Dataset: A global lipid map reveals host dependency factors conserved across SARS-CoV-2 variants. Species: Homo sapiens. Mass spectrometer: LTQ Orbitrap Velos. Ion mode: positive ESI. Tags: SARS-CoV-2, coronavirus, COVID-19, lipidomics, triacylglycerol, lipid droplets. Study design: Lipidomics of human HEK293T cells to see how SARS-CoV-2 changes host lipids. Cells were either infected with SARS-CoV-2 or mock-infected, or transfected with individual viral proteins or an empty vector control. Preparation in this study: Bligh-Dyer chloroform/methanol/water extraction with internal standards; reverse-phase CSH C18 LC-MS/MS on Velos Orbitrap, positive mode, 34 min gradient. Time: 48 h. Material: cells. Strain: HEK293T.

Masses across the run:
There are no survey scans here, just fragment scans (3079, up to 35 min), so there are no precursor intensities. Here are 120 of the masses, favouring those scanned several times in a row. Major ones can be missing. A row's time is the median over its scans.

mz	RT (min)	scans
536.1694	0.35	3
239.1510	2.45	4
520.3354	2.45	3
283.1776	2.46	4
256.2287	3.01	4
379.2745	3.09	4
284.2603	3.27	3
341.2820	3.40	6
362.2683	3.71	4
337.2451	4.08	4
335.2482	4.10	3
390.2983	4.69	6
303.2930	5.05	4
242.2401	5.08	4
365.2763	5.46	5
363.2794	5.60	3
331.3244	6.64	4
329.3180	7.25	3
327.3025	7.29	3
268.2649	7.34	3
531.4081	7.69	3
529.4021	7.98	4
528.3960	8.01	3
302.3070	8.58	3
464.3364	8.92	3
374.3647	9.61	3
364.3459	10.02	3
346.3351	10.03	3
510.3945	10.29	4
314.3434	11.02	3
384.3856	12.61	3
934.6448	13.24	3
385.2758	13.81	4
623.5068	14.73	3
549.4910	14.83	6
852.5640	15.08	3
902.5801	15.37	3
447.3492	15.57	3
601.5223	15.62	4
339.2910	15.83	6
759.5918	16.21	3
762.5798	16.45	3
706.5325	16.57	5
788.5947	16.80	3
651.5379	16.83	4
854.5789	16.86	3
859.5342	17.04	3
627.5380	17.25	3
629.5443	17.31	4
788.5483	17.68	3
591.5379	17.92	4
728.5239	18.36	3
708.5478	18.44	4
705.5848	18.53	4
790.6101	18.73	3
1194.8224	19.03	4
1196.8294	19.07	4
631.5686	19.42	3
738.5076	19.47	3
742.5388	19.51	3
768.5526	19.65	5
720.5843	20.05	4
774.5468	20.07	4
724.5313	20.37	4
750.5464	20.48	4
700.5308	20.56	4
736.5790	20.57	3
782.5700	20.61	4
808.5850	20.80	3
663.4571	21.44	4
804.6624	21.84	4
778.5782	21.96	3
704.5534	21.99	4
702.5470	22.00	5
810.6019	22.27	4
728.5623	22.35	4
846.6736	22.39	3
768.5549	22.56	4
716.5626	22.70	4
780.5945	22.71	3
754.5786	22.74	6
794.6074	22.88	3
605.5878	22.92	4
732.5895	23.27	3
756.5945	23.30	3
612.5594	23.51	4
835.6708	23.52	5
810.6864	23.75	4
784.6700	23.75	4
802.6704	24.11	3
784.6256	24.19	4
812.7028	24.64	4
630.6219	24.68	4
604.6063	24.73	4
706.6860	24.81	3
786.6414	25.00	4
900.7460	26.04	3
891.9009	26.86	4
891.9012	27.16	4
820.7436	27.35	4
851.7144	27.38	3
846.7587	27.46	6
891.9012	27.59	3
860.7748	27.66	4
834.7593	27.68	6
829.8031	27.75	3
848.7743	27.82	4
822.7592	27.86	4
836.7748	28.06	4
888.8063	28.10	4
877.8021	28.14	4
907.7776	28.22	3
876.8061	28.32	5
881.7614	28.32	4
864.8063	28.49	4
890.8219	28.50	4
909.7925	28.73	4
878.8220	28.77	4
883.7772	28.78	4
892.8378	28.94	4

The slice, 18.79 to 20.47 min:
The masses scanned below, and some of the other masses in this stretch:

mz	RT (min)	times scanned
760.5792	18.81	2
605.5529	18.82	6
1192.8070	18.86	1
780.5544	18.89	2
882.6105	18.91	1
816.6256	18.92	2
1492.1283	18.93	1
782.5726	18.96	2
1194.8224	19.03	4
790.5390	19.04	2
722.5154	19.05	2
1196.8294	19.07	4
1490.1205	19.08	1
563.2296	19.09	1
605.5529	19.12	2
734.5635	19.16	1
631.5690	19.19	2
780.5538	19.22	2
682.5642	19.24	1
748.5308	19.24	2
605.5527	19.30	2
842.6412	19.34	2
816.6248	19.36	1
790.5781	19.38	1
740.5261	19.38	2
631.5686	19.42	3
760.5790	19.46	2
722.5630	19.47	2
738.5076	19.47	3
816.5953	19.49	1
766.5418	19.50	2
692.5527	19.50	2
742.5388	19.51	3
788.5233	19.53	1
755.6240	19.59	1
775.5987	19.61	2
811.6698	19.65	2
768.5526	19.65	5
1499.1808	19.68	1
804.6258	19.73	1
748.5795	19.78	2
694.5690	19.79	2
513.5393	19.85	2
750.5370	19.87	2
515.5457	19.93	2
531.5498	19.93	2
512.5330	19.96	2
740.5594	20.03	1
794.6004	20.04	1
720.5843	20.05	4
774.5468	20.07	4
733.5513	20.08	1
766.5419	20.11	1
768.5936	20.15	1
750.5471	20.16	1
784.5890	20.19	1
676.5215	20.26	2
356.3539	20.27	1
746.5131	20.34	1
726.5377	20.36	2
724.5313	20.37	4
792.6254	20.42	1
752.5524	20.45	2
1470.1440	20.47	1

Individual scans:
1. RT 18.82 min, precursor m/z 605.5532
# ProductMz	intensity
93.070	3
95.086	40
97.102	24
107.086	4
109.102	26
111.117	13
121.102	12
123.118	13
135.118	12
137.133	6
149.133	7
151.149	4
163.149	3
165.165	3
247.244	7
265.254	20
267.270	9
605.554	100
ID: C39H73O4+; most likely C39H74O5 as [M+H-H2O]+. No structure assigned. Class: Glycerolipids.
Peaks:
  m/z 605.554 C39H73O4+ (precursor)
  m/z 267.270 C18H35O+
  m/z 265.254 C18H33O+
  m/z 247.244 C18H31+
  m/z 165.165 C12H21+
  m/z 163.149 C12H19+
  m/z 151.149 C11H19+
  m/z 149.133 C11H17+
  m/z 137.133 C10H17+
  m/z 135.118 C10H15+
  m/z 123.118 C9H15+
  m/z 121.102 C9H13+
  m/z 111.117 C8H15+
  m/z 109.102 C8H13+
  m/z 107.086 C8H11+
  m/z 97.102 C7H13+
  m/z 95.086 C7H11+
  m/z 93.070 C7H9+

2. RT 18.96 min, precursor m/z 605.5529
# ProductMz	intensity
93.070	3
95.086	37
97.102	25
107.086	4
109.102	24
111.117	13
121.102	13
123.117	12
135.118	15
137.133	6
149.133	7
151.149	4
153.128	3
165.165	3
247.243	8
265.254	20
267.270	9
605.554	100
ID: C39H73O4+; most likely C39H74O5 as [M+H-H2O]+. No structure assigned. Class: Glycerolipids.
Peaks:
  m/z 605.554 C39H73O4+ (precursor)
  m/z 267.270 C18H35O+
  m/z 265.254 C18H33O+
  m/z 247.243 C18H31+
  m/z 165.165 C12H21+
  m/z 153.128 C10H17O+
  m/z 151.149 C11H19+
  m/z 149.133 C11H17+
  m/z 137.133 C10H17+
  m/z 135.118 C10H15+
  m/z 123.117 C9H15+
  m/z 121.102 C9H13+
  m/z 111.117 C8H15+
  m/z 109.102 C8H13+
  m/z 107.086 C8H11+
  m/z 97.102 C7H13+
  m/z 95.086 C7H11+
  m/z 93.070 C7H9+

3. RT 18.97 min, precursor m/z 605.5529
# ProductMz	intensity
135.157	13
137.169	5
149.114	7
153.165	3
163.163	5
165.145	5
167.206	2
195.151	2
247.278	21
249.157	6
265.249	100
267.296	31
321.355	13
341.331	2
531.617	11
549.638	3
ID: Best ion formula, uncertain: C39H73O4+. Much of the strong signal is not assigned to this ion.

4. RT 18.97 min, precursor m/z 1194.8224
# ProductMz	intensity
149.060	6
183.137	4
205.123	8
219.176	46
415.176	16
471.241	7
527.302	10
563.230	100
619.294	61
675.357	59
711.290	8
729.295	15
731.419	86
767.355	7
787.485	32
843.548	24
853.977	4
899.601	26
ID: Best ion formula, uncertain: C73H112NO12+.
Peaks:
  m/z 731.419 C44H59O9+
  m/z 729.295 C41H45O12+
  m/z 675.357 C40H51O9+
  m/z 471.241 C27H35O7+
  m/z 219.176 C15H23O+
  m/z 205.123 C13H17O2+
  m/z 149.060 C9H9O2+

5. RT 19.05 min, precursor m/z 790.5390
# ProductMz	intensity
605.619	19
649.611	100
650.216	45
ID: Ion formula C45H77NO8P+; adduct and structure open. This scan alone may not settle the call. Much of the strong signal is not assigned to this ion.

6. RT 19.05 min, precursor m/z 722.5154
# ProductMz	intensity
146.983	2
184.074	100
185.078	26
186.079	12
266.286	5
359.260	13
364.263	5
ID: Ion formula C41H73NO7P+; adduct and structure open. Class: Glycerophospholipids.
Peaks:
  m/z 364.263 C18H39NO4P+
  m/z 359.260 C23H35O3+
  m/z 266.286 C18H36N+
  m/z 184.074 C5H15NO4P+

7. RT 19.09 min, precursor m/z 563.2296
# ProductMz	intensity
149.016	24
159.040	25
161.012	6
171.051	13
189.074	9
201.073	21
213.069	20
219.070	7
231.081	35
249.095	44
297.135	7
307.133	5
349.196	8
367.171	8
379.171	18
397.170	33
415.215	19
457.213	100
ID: Precursor ion composition C26H28FN10O4+; no structure assigned.
Peaks:
  m/z 397.170 C21H22FN4O3+
  m/z 379.171 C20H20FN6O+
  m/z 367.171 C19H20FN6O+
  m/z 249.095 C17H12FN+•
  m/z 231.081 C10H8FN6+
  m/z 213.069 C9H10FN2O3+

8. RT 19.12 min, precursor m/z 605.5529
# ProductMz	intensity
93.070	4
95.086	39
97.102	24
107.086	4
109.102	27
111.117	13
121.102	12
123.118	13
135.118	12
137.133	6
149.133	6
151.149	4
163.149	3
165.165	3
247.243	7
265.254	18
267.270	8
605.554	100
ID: C39H73O4+; most likely C39H74O5 as [M+H-H2O]+. No structure assigned. Class: Glycerolipids.
Peaks:
  m/z 605.554 C39H73O4+ (precursor)
  m/z 267.270 C18H35O+
  m/z 265.254 C18H33O+
  m/z 247.243 C18H31+
  m/z 165.165 C12H21+
  m/z 163.149 C12H19+
  m/z 151.149 C11H19+
  m/z 149.133 C11H17+
  m/z 137.133 C10H17+
  m/z 135.118 C10H15+
  m/z 123.118 C9H15+
  m/z 121.102 C9H13+
  m/z 111.117 C8H15+
  m/z 109.102 C8H13+
  m/z 107.086 C8H11+
  m/z 97.102 C7H13+
  m/z 95.086 C7H11+
  m/z 93.070 C7H9+

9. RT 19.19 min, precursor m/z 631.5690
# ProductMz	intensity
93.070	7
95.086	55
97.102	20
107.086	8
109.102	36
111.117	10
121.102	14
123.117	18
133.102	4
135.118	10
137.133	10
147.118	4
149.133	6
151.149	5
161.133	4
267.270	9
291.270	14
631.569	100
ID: Best ion formula, uncertain: C41H75O4+.
Peaks:
  m/z 631.569 C41H75O4+ (precursor)
  m/z 291.270 C20H35O+
  m/z 267.270 C18H35O+
  m/z 161.133 C12H17+
  m/z 151.149 C11H19+
  m/z 149.133 C11H17+
  m/z 147.118 C11H15+
  m/z 137.133 C10H17+
  m/z 135.118 C10H15+
  m/z 133.102 C10H13+
  m/z 123.117 C9H15+
  m/z 121.102 C9H13+
  m/z 111.117 C8H15+
  m/z 109.102 C8H13+
  m/z 107.086 C8H11+
  m/z 97.102 C7H13+
  m/z 95.086 C7H11+
  m/z 93.070 C7H9+

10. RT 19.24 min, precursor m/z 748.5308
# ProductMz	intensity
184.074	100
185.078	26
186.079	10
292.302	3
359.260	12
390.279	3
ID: Ion formula C43H75NO7P+; adduct and structure open. Class: Glycerophospholipids.
Peaks:
  m/z 359.260 C23H35O3+
  m/z 184.074 C5H15NO4P+

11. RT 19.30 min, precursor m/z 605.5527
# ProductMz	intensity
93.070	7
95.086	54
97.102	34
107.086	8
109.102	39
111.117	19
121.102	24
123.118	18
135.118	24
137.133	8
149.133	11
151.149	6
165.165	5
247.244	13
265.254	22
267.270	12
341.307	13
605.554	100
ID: C39H73O4+; most likely C39H74O5 as [M+H-H2O]+. No structure assigned. Class: Glycerolipids.
Peaks:
  m/z 605.554 C39H73O4+ (precursor)
  m/z 341.307 C21H41O3+
  m/z 267.270 C18H35O+
  m/z 265.254 C18H33O+
  m/z 247.244 C18H31+
  m/z 165.165 C12H21+
  m/z 151.149 C11H19+
  m/z 149.133 C11H17+
  m/z 137.133 C10H17+
  m/z 135.118 C10H15+
  m/z 123.118 C9H15+
  m/z 121.102 C9H13+
  m/z 111.117 C8H15+
  m/z 109.102 C8H13+
  m/z 107.086 C8H11+
  m/z 97.102 C7H13+
  m/z 95.086 C7H11+
  m/z 93.070 C7H9+

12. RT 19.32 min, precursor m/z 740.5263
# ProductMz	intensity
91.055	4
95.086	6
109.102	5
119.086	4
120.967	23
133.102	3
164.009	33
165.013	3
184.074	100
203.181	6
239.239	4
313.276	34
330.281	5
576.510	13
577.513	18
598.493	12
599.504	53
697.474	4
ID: Ion formula C41H75NO8P+; adduct and structure open. Class: Glycerophospholipids.
Peaks:
  m/z 330.281 C22H36NO+
  m/z 313.276 C19H37O3+
  m/z 203.181 C15H23+
  m/z 184.074 C5H15NO4P+
  m/z 119.086 C9H11+
  m/z 109.102 C8H13+
  m/z 95.086 C7H11+

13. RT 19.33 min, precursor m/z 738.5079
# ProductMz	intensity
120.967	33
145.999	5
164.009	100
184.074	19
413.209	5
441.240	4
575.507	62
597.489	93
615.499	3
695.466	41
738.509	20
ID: Ion formula C39H74NNaO8P+; adduct and structure open. Class: Glycerophospholipids.
Peaks:
  m/z 738.509 C39H74NNaO8P+ (precursor)
  m/z 695.466 C37H69NaO8P+ (C2H5N lost)
  m/z 575.507 C37H67O4+
  m/z 441.240 C21H39NaO6P+
  m/z 413.209 C19H35NaO6P+
  m/z 164.009 C2H8NNaO4P+
  m/z 145.999 C2H6NNaO3P+

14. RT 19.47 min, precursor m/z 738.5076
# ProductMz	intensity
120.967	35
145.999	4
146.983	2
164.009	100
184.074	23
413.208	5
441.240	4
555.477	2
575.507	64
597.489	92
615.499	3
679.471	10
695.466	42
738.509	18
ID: Ion formula C39H74NNaO8P+; adduct and structure open. Class: Glycerophospholipids.
Peaks:
  m/z 738.509 C39H74NNaO8P+ (precursor)
  m/z 695.466 C37H69NaO8P+ (C2H5N lost)
  m/z 679.471 C37H69NaO7P+ (C2H5NO lost)
  m/z 575.507 C37H67O4+
  m/z 441.240 C21H39NaO6P+
  m/z 413.208 C19H35NaO6P+
  m/z 164.009 C2H8NNaO4P+
  m/z 145.999 C2H6NNaO3P+

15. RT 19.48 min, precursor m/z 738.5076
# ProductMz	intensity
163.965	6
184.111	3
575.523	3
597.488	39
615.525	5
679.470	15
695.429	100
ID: Best ion formula, uncertain: C39H74NNaO8P+. Much of the strong signal is not assigned to this ion.

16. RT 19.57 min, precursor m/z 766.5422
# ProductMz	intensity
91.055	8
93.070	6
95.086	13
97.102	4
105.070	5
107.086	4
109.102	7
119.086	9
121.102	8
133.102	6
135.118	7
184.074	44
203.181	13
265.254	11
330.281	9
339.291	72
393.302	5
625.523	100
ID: Ion formula C43H77NO8P+; adduct and structure open. Class: Glycerophospholipids.
Peaks:
  m/z 625.523 C41H69O4+
  m/z 393.302 C24H41O4+
  m/z 339.291 C21H39O3+
  m/z 330.281 C22H36NO+
  m/z 265.254 C18H33O+
  m/z 203.181 C15H23+
  m/z 184.074 C5H15NO4P+
  m/z 135.118 C10H15+
  m/z 133.102 C10H13+
  m/z 121.102 C9H13+
  m/z 119.086 C9H11+
  m/z 109.102 C8H13+
  m/z 107.086 C8H11+
  m/z 105.070 C8H9+
  m/z 97.102 C7H13+
  m/z 95.086 C7H11+
  m/z 93.070 C7H9+
  m/z 91.055 C7H7+

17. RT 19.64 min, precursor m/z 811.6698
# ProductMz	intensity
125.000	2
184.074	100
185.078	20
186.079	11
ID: SM 42:3;O2, C47H91N2O6P, [M+H]+; sphingomyelin by its class-specific fragments.
Peaks:
  m/z 184.074 C5H15NO4P+

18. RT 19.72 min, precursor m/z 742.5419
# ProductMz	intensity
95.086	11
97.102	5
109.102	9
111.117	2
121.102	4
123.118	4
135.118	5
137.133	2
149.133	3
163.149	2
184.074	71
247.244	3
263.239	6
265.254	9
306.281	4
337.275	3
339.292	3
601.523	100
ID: Ion formula C41H77NO8P+; adduct and structure open. Class: Glycerophospholipids.
Peaks:
  m/z 601.523 C39H69O4+
  m/z 306.281 C20H36NO+
  m/z 265.254 C18H33O+
  m/z 263.239 C18H31O+
  m/z 184.074 C5H15NO4P+
  m/z 135.118 C10H15+
  m/z 123.118 C9H15+
  m/z 121.102 C9H13+
  m/z 109.102 C8H13+
  m/z 97.102 C7H13+
  m/z 95.086 C7H11+

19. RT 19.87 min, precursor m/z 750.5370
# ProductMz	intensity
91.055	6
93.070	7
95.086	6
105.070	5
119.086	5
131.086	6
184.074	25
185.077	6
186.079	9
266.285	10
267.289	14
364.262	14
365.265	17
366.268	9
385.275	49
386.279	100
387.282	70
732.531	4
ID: By mass alone: 95.086 C7H11+, 93.070 C7H9+, 91.055 C7H7+.

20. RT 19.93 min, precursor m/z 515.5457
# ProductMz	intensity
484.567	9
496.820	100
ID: Reads as inorganic or metal-containing ion. This scan alone may not settle the call.

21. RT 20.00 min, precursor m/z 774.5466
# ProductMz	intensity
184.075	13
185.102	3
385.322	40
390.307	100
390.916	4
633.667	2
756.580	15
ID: Best ion formula, uncertain: C45H77NO7P+.
Peaks:
  m/z 184.075 C5H15NO4P+

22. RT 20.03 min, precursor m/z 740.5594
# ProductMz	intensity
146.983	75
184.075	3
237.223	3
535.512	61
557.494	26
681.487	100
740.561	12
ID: A weak lead: PC O-32:1, C40H80NO7P, [M+Na]+.
Peaks:
  m/z 740.561 C40H80NNaO7P+ (precursor)
  m/z 681.487 C37H71NaO7P+ (C3H9N lost)
  m/z 557.494 C35H66NaO3+
  m/z 535.512 C35H67O3+
  m/z 146.983 C2H5NaO4P+

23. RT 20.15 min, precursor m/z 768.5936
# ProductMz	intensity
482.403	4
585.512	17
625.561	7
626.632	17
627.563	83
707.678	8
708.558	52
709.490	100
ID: Best ion formula, uncertain: C44H83NO7P+. Much of the strong signal is not assigned to this ion.

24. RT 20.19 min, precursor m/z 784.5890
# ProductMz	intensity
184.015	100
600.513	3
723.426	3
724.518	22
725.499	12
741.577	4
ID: Best ion formula, uncertain: C44H83NO8P+. This scan alone may not settle the call.

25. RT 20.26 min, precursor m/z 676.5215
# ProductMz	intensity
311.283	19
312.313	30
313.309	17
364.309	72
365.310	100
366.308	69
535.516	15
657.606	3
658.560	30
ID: Best ion formula, uncertain: C37H73NO7P+. The selected precursor is its M+2 isotope peak.

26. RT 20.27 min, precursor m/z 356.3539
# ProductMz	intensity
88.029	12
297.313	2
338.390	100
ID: Ion formula C22H46NO2+; adduct and structure open. Much of the strong signal is not assigned to this ion.

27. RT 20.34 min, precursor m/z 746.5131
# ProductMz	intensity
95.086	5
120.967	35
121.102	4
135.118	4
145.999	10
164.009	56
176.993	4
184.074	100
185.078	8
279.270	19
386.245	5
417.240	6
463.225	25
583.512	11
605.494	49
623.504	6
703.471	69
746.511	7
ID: Best ion formula, uncertain: C41H74NNaO7P+. Class: Glycerophospholipids.
Peaks:
  m/z 746.511 C41H74NNaO7P+ (precursor)
  m/z 703.471 C39H69NaO7P+ (C2H5N lost)
  m/z 583.512 C39H67O3+
  m/z 463.225 C23H37NaO6P+
  m/z 417.240 C19H39NaO6P+
  m/z 386.245 C18H38NNaO4P+
  m/z 279.270 C19H35O+
  m/z 164.009 C2H8NNaO4P+
  m/z 145.999 C2H6NNaO3P+
  m/z 135.118 C10H15+
  m/z 121.102 C9H13+
  m/z 95.086 C7H11+

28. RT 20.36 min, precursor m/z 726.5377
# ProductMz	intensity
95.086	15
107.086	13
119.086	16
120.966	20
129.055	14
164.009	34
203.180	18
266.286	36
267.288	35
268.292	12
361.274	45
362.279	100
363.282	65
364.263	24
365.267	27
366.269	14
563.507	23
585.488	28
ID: Ion formula C41H75NO7P+; adduct and structure open. The selected precursor is its M+2 isotope peak.

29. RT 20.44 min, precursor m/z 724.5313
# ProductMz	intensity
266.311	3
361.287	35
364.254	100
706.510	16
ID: Best ion formula, uncertain: C41H75NO7P+.

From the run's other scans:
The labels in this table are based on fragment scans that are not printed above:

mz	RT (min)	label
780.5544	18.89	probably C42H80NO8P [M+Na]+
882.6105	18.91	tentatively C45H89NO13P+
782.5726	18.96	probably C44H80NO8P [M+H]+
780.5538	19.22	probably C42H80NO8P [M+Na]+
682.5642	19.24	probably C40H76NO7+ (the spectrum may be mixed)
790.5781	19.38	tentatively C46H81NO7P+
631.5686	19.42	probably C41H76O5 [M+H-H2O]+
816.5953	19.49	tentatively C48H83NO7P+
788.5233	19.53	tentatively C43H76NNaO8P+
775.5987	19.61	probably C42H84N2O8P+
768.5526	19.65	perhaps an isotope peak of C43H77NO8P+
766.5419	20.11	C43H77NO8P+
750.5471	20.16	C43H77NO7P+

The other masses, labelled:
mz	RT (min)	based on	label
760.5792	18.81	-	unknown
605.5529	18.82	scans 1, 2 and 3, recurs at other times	probably C39H74O5 [M+H-H2O]+ (perhaps background, or a peak's tail)
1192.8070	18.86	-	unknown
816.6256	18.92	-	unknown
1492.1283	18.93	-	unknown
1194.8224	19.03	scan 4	tentatively C73H112NO12+
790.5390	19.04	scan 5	probably C45H77NO8P+ (the spectrum may be mixed)
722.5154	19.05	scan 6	C41H73NO7P+
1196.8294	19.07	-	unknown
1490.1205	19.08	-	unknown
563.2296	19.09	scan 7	C26H28FN10O4+
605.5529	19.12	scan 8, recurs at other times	probably C39H74O5 [M+H-H2O]+ (perhaps background, or a peak's tail)
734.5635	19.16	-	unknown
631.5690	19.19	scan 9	tentatively C41H75O4+
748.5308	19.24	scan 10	C43H75NO7P+
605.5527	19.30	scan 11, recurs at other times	probably C39H74O5 [M+H-H2O]+ (perhaps background, or a peak's tail)
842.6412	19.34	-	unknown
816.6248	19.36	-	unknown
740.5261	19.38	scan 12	C41H75NO8P+
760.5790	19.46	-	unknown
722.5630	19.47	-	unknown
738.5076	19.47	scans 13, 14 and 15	C39H74NNaO8P+
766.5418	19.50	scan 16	C43H77NO8P+
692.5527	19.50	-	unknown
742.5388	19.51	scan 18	C41H77NO8P+
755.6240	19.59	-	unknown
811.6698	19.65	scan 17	SM 42:3;O2, C47H91N2O6P [M+H]+
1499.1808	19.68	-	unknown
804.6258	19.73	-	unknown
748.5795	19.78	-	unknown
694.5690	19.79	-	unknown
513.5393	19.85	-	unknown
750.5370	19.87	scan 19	unknown
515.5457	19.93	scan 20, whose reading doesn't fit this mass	unknown
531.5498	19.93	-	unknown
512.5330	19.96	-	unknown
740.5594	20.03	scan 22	tentatively PC O-32:1, C40H80NO7P [M+Na]+
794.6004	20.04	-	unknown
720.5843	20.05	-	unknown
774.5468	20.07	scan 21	tentatively C45H77NO7P+
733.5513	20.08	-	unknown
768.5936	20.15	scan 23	tentatively C44H83NO7P+ (the spectrum may be mixed)
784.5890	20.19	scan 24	tentatively C44H83NO8P+
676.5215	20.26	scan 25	perhaps an isotope peak of C37H73NO7P+
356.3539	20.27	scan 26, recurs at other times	probably C22H46NO2+ (the spectrum may be mixed) (perhaps background, or a peak's tail)
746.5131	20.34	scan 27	tentatively C41H74NNaO7P+
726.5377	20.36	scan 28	perhaps an isotope peak of C41H75NO7P+
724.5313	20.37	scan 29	tentatively C41H75NO7P+
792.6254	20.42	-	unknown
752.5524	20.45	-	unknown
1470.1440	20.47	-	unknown